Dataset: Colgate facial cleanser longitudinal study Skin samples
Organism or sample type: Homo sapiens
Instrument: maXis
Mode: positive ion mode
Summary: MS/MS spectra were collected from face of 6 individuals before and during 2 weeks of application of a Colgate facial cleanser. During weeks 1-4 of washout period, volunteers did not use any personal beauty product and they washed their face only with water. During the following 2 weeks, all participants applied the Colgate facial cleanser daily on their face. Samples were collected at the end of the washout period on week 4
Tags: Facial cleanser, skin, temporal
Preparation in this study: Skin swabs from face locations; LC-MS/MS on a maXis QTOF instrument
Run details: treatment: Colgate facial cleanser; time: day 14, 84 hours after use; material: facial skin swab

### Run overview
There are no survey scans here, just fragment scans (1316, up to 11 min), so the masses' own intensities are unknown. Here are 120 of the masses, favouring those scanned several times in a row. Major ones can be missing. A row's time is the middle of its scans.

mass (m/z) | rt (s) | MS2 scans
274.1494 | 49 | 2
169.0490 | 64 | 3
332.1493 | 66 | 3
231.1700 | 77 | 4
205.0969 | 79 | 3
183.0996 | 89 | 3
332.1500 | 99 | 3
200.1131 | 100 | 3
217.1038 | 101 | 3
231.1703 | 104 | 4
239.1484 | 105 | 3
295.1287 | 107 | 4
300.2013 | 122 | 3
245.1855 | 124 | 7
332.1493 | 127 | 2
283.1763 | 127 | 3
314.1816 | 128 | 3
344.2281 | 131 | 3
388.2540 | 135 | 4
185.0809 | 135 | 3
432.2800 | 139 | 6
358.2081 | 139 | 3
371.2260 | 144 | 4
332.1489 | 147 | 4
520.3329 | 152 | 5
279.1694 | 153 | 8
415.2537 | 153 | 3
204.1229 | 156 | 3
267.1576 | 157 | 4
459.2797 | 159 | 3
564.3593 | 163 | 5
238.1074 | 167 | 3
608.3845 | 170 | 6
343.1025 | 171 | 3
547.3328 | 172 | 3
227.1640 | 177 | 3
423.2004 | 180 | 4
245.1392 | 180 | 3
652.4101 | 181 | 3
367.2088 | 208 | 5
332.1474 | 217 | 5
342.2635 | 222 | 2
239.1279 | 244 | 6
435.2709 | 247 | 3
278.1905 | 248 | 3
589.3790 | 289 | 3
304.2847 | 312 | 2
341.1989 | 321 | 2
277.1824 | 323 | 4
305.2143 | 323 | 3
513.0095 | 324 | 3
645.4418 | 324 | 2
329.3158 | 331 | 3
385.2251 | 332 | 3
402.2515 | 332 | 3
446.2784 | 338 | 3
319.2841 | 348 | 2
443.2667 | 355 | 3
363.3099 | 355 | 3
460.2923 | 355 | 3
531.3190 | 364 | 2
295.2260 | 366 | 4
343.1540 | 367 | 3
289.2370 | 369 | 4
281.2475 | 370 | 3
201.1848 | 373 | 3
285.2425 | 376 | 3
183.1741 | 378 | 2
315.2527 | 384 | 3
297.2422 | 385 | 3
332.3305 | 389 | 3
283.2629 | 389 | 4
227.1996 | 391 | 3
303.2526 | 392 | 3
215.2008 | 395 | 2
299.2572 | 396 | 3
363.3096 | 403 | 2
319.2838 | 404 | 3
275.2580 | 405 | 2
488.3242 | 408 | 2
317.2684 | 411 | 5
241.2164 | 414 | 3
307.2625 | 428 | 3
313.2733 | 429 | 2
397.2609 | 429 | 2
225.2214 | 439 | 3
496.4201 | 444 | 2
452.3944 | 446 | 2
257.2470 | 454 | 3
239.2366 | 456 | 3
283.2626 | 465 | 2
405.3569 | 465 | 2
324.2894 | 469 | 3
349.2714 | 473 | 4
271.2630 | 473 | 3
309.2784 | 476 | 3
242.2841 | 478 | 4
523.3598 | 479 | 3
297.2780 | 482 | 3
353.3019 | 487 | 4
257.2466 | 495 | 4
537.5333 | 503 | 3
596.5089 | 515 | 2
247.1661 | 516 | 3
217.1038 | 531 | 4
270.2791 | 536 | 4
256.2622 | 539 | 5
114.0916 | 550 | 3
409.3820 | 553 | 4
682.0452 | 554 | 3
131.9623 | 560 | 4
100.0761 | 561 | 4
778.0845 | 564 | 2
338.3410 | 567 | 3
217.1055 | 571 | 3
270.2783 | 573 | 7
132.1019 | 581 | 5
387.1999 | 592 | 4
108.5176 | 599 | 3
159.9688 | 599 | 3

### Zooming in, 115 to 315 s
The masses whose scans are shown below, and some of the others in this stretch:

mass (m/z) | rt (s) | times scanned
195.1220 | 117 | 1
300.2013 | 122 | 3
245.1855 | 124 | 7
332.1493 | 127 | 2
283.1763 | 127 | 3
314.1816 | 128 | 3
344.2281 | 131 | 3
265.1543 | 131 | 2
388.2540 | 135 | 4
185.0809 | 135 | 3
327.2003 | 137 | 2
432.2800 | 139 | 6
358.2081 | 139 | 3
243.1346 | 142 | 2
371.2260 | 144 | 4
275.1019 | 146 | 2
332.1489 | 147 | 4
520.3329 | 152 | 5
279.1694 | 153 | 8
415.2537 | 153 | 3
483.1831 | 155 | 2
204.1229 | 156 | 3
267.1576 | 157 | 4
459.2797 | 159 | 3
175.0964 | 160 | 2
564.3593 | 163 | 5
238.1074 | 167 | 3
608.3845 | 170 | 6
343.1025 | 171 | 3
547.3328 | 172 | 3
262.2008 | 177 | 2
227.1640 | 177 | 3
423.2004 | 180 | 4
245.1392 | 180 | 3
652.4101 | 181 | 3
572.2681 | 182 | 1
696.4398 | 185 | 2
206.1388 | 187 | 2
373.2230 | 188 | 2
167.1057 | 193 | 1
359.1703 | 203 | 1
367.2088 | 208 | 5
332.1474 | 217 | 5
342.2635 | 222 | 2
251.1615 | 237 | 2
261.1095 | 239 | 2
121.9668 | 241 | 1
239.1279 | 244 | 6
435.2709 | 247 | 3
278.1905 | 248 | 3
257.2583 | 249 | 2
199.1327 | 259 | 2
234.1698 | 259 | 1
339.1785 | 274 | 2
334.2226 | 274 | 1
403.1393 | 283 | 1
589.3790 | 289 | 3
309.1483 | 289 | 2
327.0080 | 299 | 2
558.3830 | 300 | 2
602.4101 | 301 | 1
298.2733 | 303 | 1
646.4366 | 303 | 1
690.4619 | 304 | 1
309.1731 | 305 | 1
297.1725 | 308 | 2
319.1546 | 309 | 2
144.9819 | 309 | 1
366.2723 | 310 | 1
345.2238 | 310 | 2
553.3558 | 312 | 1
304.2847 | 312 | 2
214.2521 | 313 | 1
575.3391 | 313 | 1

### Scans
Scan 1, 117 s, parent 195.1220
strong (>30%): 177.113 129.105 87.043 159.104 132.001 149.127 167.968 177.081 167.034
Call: Tentative composition C8H19O5+.

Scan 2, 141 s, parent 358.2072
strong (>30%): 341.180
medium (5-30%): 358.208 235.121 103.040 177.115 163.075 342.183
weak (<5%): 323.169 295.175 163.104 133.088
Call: Likely formula C15H27N5O5 ([M+H]+, ion C15H28N5O5+). Confidence 0.90.
Ranked candidates for C15H27N5O5 [M+H]+: 25% CC(C)=CCN(CC1CCOC1)C(=N[N+](=O)[O-])N(C)CC(N)C(=O)O; 75% not listed
Peaks: 103.040: C4H7O3+; 163.075: C10H11O2+; 295.175: C14H23N4O3+ (CH5NO2 lost); 323.169: C15H23N4O4+ (H2O + NH3 lost); 341.180: C15H25N4O5+ (NH3 lost); 358.208: precursor

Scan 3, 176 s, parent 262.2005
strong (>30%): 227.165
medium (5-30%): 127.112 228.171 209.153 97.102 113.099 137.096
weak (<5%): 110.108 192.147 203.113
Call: Likely formula C13H24O4 ([M+NH4]+, ion C13H28NO4+). Confidence 0.92.
Peaks: 97.102: C7H13+; 127.112: C8H15O+; 137.096: C9H13O+; 209.153: C13H21O2+ (2 H2O + NH3 lost); 227.165: C13H23O3+ (H2O + NH3 lost)

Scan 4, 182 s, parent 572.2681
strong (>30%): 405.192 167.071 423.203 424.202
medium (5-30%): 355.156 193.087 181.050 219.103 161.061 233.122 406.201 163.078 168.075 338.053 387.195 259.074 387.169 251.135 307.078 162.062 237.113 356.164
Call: Ion formula C27H42NO12+; adduct and structure open. Confidence 1.00. Likely class: Lignan glycosides.
Peaks: 167.071: C9H11O3+; 181.050: C9H9O4+; 193.087: C11H13O3+; 219.103: C13H15O3+; 237.113: C13H17O4+; 259.074: C18H11O2+; 405.192: C22H29O7+; 406.201: C25H28NO4+

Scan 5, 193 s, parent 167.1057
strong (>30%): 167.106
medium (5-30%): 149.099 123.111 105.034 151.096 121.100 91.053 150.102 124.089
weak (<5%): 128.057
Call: Likely formula C10H14O2 ([M+H]+, ion C10H15O2+).

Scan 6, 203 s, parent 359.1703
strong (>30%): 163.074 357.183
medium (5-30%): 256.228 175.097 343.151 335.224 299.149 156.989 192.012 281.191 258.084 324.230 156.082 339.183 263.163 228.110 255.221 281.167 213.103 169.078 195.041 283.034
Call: Neutral losses: C2H4O2 to 299.149. Small ions: 156.082 C11H10N+. Formula: undetermined. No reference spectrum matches.

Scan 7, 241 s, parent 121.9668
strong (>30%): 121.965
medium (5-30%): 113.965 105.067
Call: Reads as inorganic or metal-containing ion. A better scan would help confirm this. Confidence 0.68.

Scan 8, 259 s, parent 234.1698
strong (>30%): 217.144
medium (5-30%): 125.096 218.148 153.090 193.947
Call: Ion formula C11H24NO4+; adduct and structure open. Confidence 0.95.
Peaks: 125.096: C8H13O+; 153.090: C9H13O2+; 217.144: C11H21O4+ (NH3 lost)

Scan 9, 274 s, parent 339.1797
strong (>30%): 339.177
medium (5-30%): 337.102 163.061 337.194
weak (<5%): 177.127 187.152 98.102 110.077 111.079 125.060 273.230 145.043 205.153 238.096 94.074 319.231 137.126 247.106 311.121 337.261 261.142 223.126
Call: Tentative composition C16H28NaO6+. This ion alone may not settle the call.

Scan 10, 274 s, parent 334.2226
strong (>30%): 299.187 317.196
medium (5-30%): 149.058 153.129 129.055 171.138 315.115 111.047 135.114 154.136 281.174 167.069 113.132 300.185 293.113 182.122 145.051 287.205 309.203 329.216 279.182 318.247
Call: Tentative composition C16H32NO6+. This ion alone may not settle the call. Confidence 0.61.
Peaks: 113.132: C8H17+; 129.055: C6H9O3+; 145.051: C6H9O4+; 167.069: C9H11O3+; 171.138: C10H19O2+; 279.182: C13H27O6+ (C3H5N lost); 281.174: C16H25O4+ (2 H2O + NH3 lost); 299.187: C16H27O5+ (H2O + NH3 lost); 317.196: C16H29O6+ (NH3 lost)

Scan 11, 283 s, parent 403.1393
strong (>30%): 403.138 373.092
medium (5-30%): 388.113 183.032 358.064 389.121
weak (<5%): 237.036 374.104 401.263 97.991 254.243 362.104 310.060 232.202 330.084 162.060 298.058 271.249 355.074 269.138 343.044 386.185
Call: Likely formula C21H22O8 ([M+H]+, ion C21H23O8+). Confidence 0.90. Likely class: Flavonoids.
Peaks: 373.092: C19H17O8+ (C2H6 lost); 389.121: C20H21O8+ (CH2 lost); 403.138: precursor

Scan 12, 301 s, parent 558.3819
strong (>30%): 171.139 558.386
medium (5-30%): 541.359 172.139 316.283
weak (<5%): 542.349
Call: [M+NH4]+ of C26H52O11; best candidate, uncertain: CCCCCCCC(=O)OCCOCCOCCOCCOCCOCCOCCOCCOCCO. A better scan would help confirm this. Confidence 0.70.
Ranked candidates for C26H52O11 [M+NH4]+: 70% CCCCCCCC(=O)OCCOCCOCCOCCOCCOCCOCCOCCOCCO; 5% CCCCC(CC)C(=O)OCCOCCOCCOCCOCCOCCOCCOCCOCCO; 25% not listed
Peaks: 171.139: C10H19O2+; 316.283: C18H38NO3+; 541.359: C26H53O11+ (NH3 lost); 542.349: C25H52NO11+ (CH4 lost); 558.386: precursor

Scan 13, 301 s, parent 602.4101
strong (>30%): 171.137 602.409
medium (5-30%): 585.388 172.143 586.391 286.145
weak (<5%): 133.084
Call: [M+NH4]+ of C28H56O12; best candidate, uncertain: CCCCCCCC(=O)OCCOCCOCCOCCOCCOCCOCCOCCOCCOCCO. Confidence 0.55.
Ranked candidates for C28H56O12 [M+NH4]+: 55% CCCCCCCC(=O)OCCOCCOCCOCCOCCOCCOCCOCCOCCOCCO; 19% CCCCC(CC)C(=O)OCCOCCOCCOCCOCCOCCOCCOCCOCCOCCO; 26% not listed
Peaks: 171.137: C10H19O2+; 286.145: C17H20NO3+; 585.388: C28H57O12+ (NH3 lost); 602.409: precursor

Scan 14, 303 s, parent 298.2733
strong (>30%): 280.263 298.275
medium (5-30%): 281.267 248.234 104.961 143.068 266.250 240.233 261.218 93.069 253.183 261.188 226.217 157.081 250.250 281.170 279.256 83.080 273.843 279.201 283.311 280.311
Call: Likely formula C18H35NO2 ([M+H]+, ion C18H36NO2+). Confidence 0.76.
Ranked candidates for C18H35NO2 [M+H]+: 4% 3-dehydrosphingosine, CCCCCCCCCCCCCC=CC(=O)C(N)CO; 96% not listed
Peaks: 93.069: C7H9+; 226.217: C14H28NO+ (C4H8O lost); 240.233: C15H30NO+ (C3H6O lost); 280.263: C18H34NO+ (H2O lost); 298.275: precursor

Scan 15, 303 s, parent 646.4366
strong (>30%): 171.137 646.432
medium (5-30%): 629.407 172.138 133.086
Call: [M+NH4]+ of C30H60O13; best candidate, uncertain: CCCCCCCC(=O)OCCOCCOCCOCCOCCOCCOCCOCCOCCOCCOCCO. Confidence 0.69. Likely class: Fatty Acyls.
Ranked candidates for C30H60O13 [M+NH4]+: 69% CCCCCCCC(=O)OCCOCCOCCOCCOCCOCCOCCOCCOCCOCCOCCO; 7% CCCCC(CC)C(=O)OCCOCCOCCOCCOCCOCCOCCOCCOCCOCCOCCO; 24% not listed
Peaks: 133.086: C6H13O3+; 171.137: C10H19O2+; 629.407: C30H61O13+ (NH3 lost); 646.432: precursor

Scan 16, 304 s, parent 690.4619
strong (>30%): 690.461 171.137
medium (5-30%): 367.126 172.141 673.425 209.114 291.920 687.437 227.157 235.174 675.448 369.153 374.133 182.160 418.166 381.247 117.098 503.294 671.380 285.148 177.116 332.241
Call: Ion formula C32H68NO14+; adduct and structure open. A better scan would help confirm this.

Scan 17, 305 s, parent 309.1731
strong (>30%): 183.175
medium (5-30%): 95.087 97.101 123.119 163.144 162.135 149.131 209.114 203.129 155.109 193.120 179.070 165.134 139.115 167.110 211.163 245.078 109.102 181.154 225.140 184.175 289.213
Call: Tentative composition C14H29O5S+. A better scan would help confirm this.

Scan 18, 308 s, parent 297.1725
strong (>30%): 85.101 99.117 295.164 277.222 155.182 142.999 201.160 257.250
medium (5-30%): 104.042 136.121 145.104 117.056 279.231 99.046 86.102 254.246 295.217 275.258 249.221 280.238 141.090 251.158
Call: Small ions: 99.117 C7H15+, 85.101 C6H13+. Formula: undetermined. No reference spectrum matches.

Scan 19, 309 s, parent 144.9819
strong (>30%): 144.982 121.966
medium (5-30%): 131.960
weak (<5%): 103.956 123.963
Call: Tentative composition C5H2N2NaS+. A better scan would help confirm this.

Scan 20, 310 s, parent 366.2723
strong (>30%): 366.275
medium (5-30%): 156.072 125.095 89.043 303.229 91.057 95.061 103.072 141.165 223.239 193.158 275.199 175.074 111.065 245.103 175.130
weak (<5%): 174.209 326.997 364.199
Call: Tentative composition C20H36N3O3+. A better scan would help confirm this.

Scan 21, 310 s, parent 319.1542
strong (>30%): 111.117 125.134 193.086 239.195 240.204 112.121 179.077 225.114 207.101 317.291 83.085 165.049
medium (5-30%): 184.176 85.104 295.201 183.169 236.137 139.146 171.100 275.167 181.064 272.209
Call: Tentative composition C18H23O5+. Some main peaks are unassigned, so the spectrum may be mixed.

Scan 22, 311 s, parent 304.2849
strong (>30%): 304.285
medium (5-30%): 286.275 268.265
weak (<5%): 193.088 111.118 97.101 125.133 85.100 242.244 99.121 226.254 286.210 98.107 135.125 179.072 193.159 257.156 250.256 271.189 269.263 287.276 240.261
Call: Tentative composition C17H38NO3+.

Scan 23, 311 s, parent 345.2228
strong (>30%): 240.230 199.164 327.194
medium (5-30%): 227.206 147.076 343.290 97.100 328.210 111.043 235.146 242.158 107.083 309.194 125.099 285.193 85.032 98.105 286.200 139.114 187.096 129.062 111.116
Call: Neutral losses: C6H10O4 to 199.164. Small ions: 111.116 C8H15+, 97.100 C7H13+. Formula: undetermined. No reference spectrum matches.

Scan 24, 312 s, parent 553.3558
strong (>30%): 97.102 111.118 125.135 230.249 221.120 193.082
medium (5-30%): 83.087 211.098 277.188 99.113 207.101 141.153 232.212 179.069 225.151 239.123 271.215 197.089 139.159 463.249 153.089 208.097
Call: Small ions: 111.118 C8H15+, 97.102 C7H13+. Formula: undetermined. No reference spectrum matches.

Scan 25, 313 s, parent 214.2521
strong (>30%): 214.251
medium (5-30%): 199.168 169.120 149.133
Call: Tentative composition C14H32N+.

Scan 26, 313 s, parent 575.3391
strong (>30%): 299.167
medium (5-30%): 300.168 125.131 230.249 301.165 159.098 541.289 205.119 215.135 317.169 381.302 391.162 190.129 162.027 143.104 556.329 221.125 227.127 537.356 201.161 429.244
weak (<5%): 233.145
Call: Tentative composition C29H51O11+. A better scan would help confirm this.

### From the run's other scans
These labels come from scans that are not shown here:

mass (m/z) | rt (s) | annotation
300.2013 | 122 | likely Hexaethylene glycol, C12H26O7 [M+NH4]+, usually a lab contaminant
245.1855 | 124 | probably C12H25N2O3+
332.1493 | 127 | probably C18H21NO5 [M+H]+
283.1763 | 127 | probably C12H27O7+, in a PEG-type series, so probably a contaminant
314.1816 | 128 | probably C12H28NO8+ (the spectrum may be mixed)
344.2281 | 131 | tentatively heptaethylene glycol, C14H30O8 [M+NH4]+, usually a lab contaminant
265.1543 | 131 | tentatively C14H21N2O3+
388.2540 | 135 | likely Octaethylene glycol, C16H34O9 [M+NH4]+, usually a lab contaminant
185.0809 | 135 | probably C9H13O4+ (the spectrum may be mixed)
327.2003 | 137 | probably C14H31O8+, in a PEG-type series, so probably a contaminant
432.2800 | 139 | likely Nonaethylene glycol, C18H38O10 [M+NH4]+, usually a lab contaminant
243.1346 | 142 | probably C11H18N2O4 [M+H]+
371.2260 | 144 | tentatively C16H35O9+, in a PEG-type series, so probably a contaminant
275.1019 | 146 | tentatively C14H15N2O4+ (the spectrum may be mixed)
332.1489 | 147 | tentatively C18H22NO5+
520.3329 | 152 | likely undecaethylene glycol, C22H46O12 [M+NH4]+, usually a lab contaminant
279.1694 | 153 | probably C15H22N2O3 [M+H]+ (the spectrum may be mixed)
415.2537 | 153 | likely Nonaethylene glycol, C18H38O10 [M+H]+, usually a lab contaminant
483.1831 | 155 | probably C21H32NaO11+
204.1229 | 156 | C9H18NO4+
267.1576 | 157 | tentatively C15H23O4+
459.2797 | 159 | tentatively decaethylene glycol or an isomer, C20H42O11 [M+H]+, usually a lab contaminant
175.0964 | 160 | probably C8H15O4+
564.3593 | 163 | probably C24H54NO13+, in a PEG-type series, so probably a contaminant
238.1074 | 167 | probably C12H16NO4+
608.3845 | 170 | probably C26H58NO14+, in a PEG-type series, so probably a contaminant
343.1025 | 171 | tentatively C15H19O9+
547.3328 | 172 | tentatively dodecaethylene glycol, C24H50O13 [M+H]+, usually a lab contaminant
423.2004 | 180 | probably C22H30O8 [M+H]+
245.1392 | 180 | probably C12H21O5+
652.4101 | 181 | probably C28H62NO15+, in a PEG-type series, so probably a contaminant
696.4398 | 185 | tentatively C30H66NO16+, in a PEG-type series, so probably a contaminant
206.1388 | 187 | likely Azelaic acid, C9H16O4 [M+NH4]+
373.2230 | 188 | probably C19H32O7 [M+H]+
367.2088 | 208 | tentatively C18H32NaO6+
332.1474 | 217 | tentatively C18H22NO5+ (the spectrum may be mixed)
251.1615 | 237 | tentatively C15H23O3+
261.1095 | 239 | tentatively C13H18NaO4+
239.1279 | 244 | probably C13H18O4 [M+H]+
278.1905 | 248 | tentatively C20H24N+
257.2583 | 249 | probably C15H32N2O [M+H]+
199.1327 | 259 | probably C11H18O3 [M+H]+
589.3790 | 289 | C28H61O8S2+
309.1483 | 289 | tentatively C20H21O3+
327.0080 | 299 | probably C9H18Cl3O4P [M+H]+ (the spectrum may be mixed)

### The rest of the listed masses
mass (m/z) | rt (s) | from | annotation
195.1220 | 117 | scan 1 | tentatively C8H19O5+
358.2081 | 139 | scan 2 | probably C15H27N5O5 [M+H]+
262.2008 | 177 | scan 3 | probably C13H24O4 [M+NH4]+
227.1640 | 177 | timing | probably [M+H-H2O]+ of the molecule that gives 262.2008 (C13H24O4)
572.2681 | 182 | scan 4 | C27H42NO12+
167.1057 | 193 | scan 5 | probably C10H14O2 [M+H]+
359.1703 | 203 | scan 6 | not assigned
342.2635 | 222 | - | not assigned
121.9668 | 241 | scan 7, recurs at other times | probably an inorganic or metal-containing ion (perhaps background, or a peak's tail)
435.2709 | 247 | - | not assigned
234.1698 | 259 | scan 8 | C11H24NO4+
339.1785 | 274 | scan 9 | tentatively C16H28NaO6+
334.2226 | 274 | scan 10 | tentatively C16H32NO6+
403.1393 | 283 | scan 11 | probably C21H22O8 [M+H]+
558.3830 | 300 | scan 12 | tentatively CCCCCCCC(=O)OCCOCCOCCOCCOCCOCCOCCOCCOCCO, C26H52O11 [M+NH4]+, usually a lab contaminant
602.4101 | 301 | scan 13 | tentatively CCCCCCCC(=O)OCCOCCOCCOCCOCCOCCOCCOCCOCCOCCO, C28H56O12 [M+NH4]+, usually a lab contaminant
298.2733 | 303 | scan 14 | probably C18H35NO2 [M+H]+
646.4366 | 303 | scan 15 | tentatively CCCCCCCC(=O)OCCOCCOCCOCCOCCOCCOCCOCCOCCOCCOCCO, C30H60O13 [M+NH4]+, usually a lab contaminant
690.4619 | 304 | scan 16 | probably C32H68NO14+, in a PEG-type series, so probably a contaminant
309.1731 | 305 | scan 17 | tentatively C14H29O5S+
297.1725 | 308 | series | likely an ethoxylated polymer, in a series with steps of C2H4O
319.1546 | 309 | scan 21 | tentatively C18H23O5+ (the spectrum may be mixed)
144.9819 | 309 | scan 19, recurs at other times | tentatively C5H2N2NaS+ (perhaps background, or a peak's tail)
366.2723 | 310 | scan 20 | tentatively C20H36N3O3+
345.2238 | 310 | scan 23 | not assigned
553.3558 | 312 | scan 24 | not assigned
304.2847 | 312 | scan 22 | tentatively C17H38NO3+
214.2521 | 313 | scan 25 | tentatively C14H32N+
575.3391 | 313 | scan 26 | tentatively C29H51O11+

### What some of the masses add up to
- At 177 s, 2 masses probably come from one molecule, C13H24O4: 262.2008 [M+NH4]+ and 227.1640 [M+H-H2O]+.